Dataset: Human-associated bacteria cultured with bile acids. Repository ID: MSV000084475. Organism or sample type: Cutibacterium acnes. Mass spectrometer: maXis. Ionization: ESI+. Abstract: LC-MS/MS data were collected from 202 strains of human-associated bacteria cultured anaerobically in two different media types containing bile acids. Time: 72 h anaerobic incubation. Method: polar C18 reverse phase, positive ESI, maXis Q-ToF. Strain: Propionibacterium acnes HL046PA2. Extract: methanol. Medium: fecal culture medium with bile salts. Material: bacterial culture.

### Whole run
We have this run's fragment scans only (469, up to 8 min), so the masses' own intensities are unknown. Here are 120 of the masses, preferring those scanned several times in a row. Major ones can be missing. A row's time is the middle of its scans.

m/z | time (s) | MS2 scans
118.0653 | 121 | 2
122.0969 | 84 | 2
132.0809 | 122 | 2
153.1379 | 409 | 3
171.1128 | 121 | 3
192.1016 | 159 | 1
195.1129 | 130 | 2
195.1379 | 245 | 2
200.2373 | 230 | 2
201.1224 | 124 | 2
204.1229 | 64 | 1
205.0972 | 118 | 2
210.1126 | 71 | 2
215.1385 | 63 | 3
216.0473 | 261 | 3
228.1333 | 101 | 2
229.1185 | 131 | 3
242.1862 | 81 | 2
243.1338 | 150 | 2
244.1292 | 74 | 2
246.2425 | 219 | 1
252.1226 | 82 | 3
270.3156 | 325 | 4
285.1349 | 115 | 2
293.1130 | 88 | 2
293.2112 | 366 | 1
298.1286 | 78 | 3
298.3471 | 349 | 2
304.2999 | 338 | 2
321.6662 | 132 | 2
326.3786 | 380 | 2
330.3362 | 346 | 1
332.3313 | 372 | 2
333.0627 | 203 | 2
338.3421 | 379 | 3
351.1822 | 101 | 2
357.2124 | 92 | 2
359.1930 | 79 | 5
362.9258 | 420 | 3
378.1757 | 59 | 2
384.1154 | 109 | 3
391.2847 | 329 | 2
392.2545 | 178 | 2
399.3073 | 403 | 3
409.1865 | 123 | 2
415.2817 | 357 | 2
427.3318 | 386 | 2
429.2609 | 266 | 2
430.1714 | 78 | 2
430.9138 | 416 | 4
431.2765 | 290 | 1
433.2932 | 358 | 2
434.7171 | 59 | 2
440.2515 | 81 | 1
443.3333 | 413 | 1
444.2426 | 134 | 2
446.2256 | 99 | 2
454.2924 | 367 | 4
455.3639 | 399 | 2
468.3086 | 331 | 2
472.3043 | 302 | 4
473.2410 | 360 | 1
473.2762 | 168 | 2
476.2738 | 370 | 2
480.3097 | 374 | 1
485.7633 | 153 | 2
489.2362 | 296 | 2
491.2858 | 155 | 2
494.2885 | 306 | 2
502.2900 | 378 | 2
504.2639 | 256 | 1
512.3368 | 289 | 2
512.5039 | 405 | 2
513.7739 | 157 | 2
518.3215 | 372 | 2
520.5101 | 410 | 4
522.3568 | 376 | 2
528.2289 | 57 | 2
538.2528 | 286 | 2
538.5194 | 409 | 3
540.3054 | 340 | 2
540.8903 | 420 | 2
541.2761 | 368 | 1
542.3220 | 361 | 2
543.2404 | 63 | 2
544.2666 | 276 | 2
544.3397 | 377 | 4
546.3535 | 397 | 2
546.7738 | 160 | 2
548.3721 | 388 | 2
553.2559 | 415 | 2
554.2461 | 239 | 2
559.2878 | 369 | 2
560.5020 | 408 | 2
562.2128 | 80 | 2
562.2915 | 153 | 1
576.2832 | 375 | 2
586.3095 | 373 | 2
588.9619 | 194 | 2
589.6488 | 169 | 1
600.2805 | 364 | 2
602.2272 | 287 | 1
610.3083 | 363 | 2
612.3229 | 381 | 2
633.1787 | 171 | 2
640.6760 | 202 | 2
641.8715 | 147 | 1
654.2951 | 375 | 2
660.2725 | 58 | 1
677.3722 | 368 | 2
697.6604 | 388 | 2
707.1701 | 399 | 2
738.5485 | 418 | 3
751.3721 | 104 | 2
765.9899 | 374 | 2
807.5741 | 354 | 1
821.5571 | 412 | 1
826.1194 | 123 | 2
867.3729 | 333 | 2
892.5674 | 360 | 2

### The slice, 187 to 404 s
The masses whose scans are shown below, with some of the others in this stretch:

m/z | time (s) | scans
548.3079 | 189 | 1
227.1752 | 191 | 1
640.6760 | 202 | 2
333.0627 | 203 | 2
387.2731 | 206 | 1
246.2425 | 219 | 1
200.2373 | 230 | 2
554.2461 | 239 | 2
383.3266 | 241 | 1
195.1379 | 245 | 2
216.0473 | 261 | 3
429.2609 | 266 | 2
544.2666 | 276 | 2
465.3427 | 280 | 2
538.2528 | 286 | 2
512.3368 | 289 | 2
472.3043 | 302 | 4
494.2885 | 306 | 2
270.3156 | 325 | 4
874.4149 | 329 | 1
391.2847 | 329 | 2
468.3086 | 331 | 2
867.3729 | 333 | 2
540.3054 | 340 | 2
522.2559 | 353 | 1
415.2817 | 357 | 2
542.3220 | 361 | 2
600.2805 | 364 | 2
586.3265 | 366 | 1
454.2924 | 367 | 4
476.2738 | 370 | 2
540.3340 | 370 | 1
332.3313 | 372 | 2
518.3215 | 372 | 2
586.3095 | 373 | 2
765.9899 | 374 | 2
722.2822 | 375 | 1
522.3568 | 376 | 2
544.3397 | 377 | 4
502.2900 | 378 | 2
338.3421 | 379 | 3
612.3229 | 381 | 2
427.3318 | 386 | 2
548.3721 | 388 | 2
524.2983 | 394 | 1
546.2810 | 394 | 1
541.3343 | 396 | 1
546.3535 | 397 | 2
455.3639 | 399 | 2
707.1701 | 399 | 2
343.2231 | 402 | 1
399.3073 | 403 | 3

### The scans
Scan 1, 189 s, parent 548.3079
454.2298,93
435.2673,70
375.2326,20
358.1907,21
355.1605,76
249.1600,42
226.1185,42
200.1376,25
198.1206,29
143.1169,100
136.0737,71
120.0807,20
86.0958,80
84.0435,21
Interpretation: Tentative composition C27H42N5O7+.
Peaks:
  84.0435: C4H6NO+
  86.0958: C5H12N+
  120.0807: C8H10N+
  226.1185: C10H16N3O3+
  249.1600: C14H21N2O2+
  355.1605: C15H23N4O6+
  454.2298: C20H32N5O7+ (C7H10 lost)

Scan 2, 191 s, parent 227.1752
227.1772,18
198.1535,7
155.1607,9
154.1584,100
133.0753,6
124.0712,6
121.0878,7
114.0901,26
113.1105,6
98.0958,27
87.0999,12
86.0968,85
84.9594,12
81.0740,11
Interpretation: Likely formula C12H22N2O2 ([M+H]+, ion C12H23N2O2+). Likely class: Carboxylic acids and derivatives.
Peaks:
  86.0968: C5H12N+
  98.0958: C6H12N+
  154.1584: C10H20N+ (C2H3NO2 lost)
  227.1772: precursor
Ranked candidates for C12H22N2O2 [M+H]+:
  Cyclo(L-leucyl-leucyl), CC(C)CC1NC(=O)C(CC(C)C)NC1=O: 0.08
  Cyclo-(Leu-Ile), CCC(C)C1N=C(O)C(CC(C)C)N=C1O: 0.06
  cyclo(L-isoleucyl-isoleucyl), CCC(C)C1NC(=O)C(C(C)CC)NC1=O: 0.03
  other: 0.83

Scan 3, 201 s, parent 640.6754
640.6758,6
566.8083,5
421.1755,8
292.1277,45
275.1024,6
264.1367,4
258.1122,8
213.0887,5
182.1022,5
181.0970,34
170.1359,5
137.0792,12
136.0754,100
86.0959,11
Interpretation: Small ions: 136.0754 C8H10NO+, 86.0959 C5H12N+.

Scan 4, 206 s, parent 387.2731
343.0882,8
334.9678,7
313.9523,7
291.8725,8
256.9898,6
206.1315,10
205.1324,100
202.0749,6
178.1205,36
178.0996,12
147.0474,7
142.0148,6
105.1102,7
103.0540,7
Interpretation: The ion is C20H36N4NaO2+. This scan alone may not settle the call.

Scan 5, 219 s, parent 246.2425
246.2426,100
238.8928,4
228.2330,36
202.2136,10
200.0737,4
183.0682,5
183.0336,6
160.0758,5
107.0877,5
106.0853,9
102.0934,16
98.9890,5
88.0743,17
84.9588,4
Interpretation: The ion is C14H32NO2+.

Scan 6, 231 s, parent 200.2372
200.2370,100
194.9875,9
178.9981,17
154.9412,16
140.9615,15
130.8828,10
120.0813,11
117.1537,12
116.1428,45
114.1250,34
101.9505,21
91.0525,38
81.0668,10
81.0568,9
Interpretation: Tentative composition C13H30N+. Much of the strong signal is not assigned to this ion.

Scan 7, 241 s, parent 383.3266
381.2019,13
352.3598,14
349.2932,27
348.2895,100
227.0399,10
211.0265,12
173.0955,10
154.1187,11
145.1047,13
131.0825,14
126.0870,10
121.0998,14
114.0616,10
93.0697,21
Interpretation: Tentative composition C22H43N2O3+.

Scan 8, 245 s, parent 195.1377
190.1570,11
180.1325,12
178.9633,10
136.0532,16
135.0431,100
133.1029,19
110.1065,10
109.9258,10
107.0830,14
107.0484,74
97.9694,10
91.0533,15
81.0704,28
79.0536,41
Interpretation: Likely formula C12H18O2 ([M+H]+, ion C12H19O2+).

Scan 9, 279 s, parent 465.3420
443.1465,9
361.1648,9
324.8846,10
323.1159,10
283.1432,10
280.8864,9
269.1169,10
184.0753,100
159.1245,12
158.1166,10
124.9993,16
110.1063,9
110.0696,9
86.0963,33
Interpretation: Small ions: 86.0963 C5H12N+.

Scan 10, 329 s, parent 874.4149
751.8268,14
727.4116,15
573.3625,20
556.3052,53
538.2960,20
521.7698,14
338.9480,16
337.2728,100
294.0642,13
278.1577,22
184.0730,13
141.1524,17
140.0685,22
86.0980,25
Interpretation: Not annotated.

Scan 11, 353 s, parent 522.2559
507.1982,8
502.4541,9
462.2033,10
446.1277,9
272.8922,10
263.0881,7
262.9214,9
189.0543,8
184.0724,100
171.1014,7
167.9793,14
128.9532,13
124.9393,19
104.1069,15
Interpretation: Small ions: 171.1014 C9H15O3+, 104.1069 C5H14NO+.

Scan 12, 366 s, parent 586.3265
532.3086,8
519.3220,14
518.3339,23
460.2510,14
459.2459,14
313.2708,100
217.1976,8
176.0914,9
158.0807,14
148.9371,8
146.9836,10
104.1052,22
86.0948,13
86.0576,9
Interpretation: Small ions: 158.0807 C7H12NO3+.

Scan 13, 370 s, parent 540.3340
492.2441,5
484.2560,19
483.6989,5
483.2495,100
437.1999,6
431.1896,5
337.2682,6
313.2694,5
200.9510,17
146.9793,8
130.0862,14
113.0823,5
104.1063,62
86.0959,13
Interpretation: Small ions: 130.0862 C6H12NO2+, 86.0959 C5H12N+.

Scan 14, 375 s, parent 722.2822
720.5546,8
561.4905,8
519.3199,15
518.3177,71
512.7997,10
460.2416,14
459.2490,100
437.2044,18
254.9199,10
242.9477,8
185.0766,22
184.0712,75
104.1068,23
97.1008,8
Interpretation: Small ions: 104.1068 C5H14NO+, 97.1008 C7H13+.

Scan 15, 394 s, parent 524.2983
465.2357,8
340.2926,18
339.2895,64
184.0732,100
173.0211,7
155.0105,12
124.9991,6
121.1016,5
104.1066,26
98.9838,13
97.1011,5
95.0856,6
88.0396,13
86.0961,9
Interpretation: [M+H]+ of LPS 18:1, C24H46NO9P.
Peaks:
  86.0961: C5H12N+
  88.0396: C3H6NO2+
  95.0856: C7H11+
  97.1011: C7H13+
  98.9838: H4O4P+
  104.1066: C5H14NO+
  121.1016: C9H13+
  124.9991: C2H6O4P+
  155.0105: C3H8O5P+
  173.0211: C3H10O6P+
  184.0732: C5H15NO4P+
  339.2895: C21H39O3+

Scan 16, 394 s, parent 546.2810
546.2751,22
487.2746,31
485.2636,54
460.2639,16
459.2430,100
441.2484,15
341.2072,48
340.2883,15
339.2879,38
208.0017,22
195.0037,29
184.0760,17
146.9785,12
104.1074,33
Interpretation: Comes out with scan 15, and the two masses fit one molecule, C24H46NO9P, as [M+H]+ there and [M+Na]+ here. That would make the ion C24H46NNaO9P+.

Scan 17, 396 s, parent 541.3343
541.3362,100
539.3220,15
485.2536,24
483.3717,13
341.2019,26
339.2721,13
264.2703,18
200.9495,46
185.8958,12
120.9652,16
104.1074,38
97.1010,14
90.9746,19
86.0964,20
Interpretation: Small ions: 104.1074 C5H14NO+, 97.1010 C7H13+, 86.0964 C5H12N+.

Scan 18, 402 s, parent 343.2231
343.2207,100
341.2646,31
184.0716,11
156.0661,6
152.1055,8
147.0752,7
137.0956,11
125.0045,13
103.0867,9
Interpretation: Small ions: 156.0661 C7H10NO3+, 103.0867 C4H11N2O+.

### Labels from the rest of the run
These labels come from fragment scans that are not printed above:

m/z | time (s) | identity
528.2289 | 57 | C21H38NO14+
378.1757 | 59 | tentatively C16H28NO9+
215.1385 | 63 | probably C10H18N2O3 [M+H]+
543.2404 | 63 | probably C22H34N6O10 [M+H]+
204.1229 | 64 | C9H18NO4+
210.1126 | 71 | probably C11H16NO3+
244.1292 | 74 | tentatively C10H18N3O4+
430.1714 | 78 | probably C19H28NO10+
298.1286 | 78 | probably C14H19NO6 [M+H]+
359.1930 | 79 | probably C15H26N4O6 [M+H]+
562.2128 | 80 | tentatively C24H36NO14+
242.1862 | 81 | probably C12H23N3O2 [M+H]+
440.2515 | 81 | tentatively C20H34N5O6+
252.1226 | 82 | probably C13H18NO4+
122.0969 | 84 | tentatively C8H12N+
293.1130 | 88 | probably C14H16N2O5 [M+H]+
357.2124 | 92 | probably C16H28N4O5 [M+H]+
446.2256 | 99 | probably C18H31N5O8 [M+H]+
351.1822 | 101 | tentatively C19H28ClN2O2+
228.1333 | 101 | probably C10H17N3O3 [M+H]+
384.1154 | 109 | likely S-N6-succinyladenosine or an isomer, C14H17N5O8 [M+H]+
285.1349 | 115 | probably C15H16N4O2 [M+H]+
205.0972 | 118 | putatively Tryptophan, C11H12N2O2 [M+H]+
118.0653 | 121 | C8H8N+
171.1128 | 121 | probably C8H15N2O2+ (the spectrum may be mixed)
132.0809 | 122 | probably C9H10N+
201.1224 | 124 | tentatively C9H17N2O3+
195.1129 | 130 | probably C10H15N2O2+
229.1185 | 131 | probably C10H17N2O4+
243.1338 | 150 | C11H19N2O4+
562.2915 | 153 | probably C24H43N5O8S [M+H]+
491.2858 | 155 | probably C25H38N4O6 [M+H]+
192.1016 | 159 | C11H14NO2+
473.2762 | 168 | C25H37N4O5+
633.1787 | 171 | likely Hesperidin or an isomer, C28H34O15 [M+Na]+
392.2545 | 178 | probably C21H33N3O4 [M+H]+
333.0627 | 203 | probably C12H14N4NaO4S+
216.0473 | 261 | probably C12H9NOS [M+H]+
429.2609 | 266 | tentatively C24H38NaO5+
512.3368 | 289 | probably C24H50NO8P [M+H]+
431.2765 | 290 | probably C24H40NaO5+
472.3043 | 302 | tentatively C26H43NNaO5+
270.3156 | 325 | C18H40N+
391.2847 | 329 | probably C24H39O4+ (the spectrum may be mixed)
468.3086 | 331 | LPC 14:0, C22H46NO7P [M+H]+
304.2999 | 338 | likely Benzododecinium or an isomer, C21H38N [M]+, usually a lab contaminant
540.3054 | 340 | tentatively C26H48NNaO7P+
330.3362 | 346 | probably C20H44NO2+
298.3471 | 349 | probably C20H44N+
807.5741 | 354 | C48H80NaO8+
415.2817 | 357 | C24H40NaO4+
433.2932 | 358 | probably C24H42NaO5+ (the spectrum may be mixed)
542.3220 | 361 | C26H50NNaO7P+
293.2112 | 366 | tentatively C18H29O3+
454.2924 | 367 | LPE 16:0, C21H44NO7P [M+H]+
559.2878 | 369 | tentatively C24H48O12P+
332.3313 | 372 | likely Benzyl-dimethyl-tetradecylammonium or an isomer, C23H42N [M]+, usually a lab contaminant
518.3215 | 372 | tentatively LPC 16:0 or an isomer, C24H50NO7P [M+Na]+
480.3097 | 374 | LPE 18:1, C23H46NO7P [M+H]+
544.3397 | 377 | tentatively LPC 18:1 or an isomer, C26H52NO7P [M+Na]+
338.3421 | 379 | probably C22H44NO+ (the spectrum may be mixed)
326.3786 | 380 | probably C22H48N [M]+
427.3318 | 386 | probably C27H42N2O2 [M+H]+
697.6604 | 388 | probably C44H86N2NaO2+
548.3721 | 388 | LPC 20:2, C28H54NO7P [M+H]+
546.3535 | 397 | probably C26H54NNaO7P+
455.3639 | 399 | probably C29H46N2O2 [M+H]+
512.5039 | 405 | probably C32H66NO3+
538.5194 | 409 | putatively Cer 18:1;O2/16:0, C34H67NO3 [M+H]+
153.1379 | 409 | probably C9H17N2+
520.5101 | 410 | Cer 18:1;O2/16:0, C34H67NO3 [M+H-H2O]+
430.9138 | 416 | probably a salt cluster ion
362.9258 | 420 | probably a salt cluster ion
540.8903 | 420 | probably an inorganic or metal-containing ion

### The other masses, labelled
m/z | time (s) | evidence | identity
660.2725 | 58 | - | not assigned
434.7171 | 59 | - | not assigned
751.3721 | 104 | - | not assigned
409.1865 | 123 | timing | probably [2M+H]+ of the molecule that gives 205.0972 (putatively Tryptophan)
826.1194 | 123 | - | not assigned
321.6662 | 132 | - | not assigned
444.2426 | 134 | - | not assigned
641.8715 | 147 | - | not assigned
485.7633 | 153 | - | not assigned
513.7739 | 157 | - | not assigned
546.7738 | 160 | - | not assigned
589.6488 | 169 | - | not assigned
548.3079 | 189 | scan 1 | tentatively C27H42N5O7+
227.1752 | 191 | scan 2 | probably C12H22N2O2 [M+H]+
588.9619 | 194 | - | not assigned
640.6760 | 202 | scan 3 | not assigned
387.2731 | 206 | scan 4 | probably C20H36N4NaO2+
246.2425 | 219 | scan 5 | probably C14H32NO2+
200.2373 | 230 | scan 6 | tentatively C13H30N+ (the spectrum may be mixed)
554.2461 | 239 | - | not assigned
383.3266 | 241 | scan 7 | tentatively C22H43N2O3+
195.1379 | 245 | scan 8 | probably C12H18O2 [M+H]+
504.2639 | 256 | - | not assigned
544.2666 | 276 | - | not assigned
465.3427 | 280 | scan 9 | not assigned
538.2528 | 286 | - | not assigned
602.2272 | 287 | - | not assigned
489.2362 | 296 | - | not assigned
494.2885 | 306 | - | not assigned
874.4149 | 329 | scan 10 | not assigned
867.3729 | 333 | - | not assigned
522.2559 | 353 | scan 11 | not assigned
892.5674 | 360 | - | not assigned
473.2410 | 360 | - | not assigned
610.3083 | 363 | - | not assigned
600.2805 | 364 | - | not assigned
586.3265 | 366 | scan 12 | not assigned
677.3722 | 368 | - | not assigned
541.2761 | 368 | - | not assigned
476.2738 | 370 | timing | probably [M+Na]+ of the molecule that gives 454.2924 (LPE 16:0)
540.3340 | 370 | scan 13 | not assigned
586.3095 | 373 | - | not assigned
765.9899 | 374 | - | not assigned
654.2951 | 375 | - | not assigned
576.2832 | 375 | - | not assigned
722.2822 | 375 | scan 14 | not assigned
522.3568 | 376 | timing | probably [M+H]+ of the molecule that gives 544.3397 (tentatively LPC 18:1 or an isomer)
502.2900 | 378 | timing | probably [M+Na]+ of the molecule that gives 480.3097 (LPE 18:1)
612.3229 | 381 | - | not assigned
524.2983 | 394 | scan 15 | LPS 18:1, C24H46NO9P [M+H]+
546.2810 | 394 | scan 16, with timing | probably [M+Na]+ of the molecule that gives 524.2983 (LPS 18:1)
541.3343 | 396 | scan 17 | not assigned
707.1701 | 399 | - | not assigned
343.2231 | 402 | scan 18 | not assigned
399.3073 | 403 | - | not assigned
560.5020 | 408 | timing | probably [M+Na]+ of the molecule that gives 538.5194 (putatively Cer 18:1;O2/16:0)
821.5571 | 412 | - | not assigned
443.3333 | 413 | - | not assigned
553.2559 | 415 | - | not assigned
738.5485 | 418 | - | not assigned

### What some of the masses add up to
- At 118 s, 2 masses probably come from one molecule, putatively Tryptophan (C11H12N2O2): 205.0972 [M+H]+ and 409.1865 [2M+H]+.
- At 367 s, 2 masses probably come from one molecule, LPE 16:0 (C21H44NO7P): 454.2924 [M+H]+ and 476.2738 [M+Na]+.
- At 374 s, 2 masses probably come from one molecule, LPE 18:1 (C23H46NO7P): 480.3097 [M+H]+ and 502.2900 [M+Na]+.
- At 377 s, 2 masses probably come from one molecule, tentatively LPC 18:1 or an isomer (C26H52NO7P): 544.3397 [M+Na]+ and 522.3568 [M+H]+.
- At 394 s, 2 masses probably come from one molecule, LPS 18:1 (C24H46NO9P): 524.2983 [M+H]+ and 546.2810 [M+Na]+.
- At 409 s, 2 masses probably come from one molecule, putatively Cer 18:1;O2/16:0 (C34H67NO3): 538.5194 [M+H]+ and 560.5020 [M+Na]+.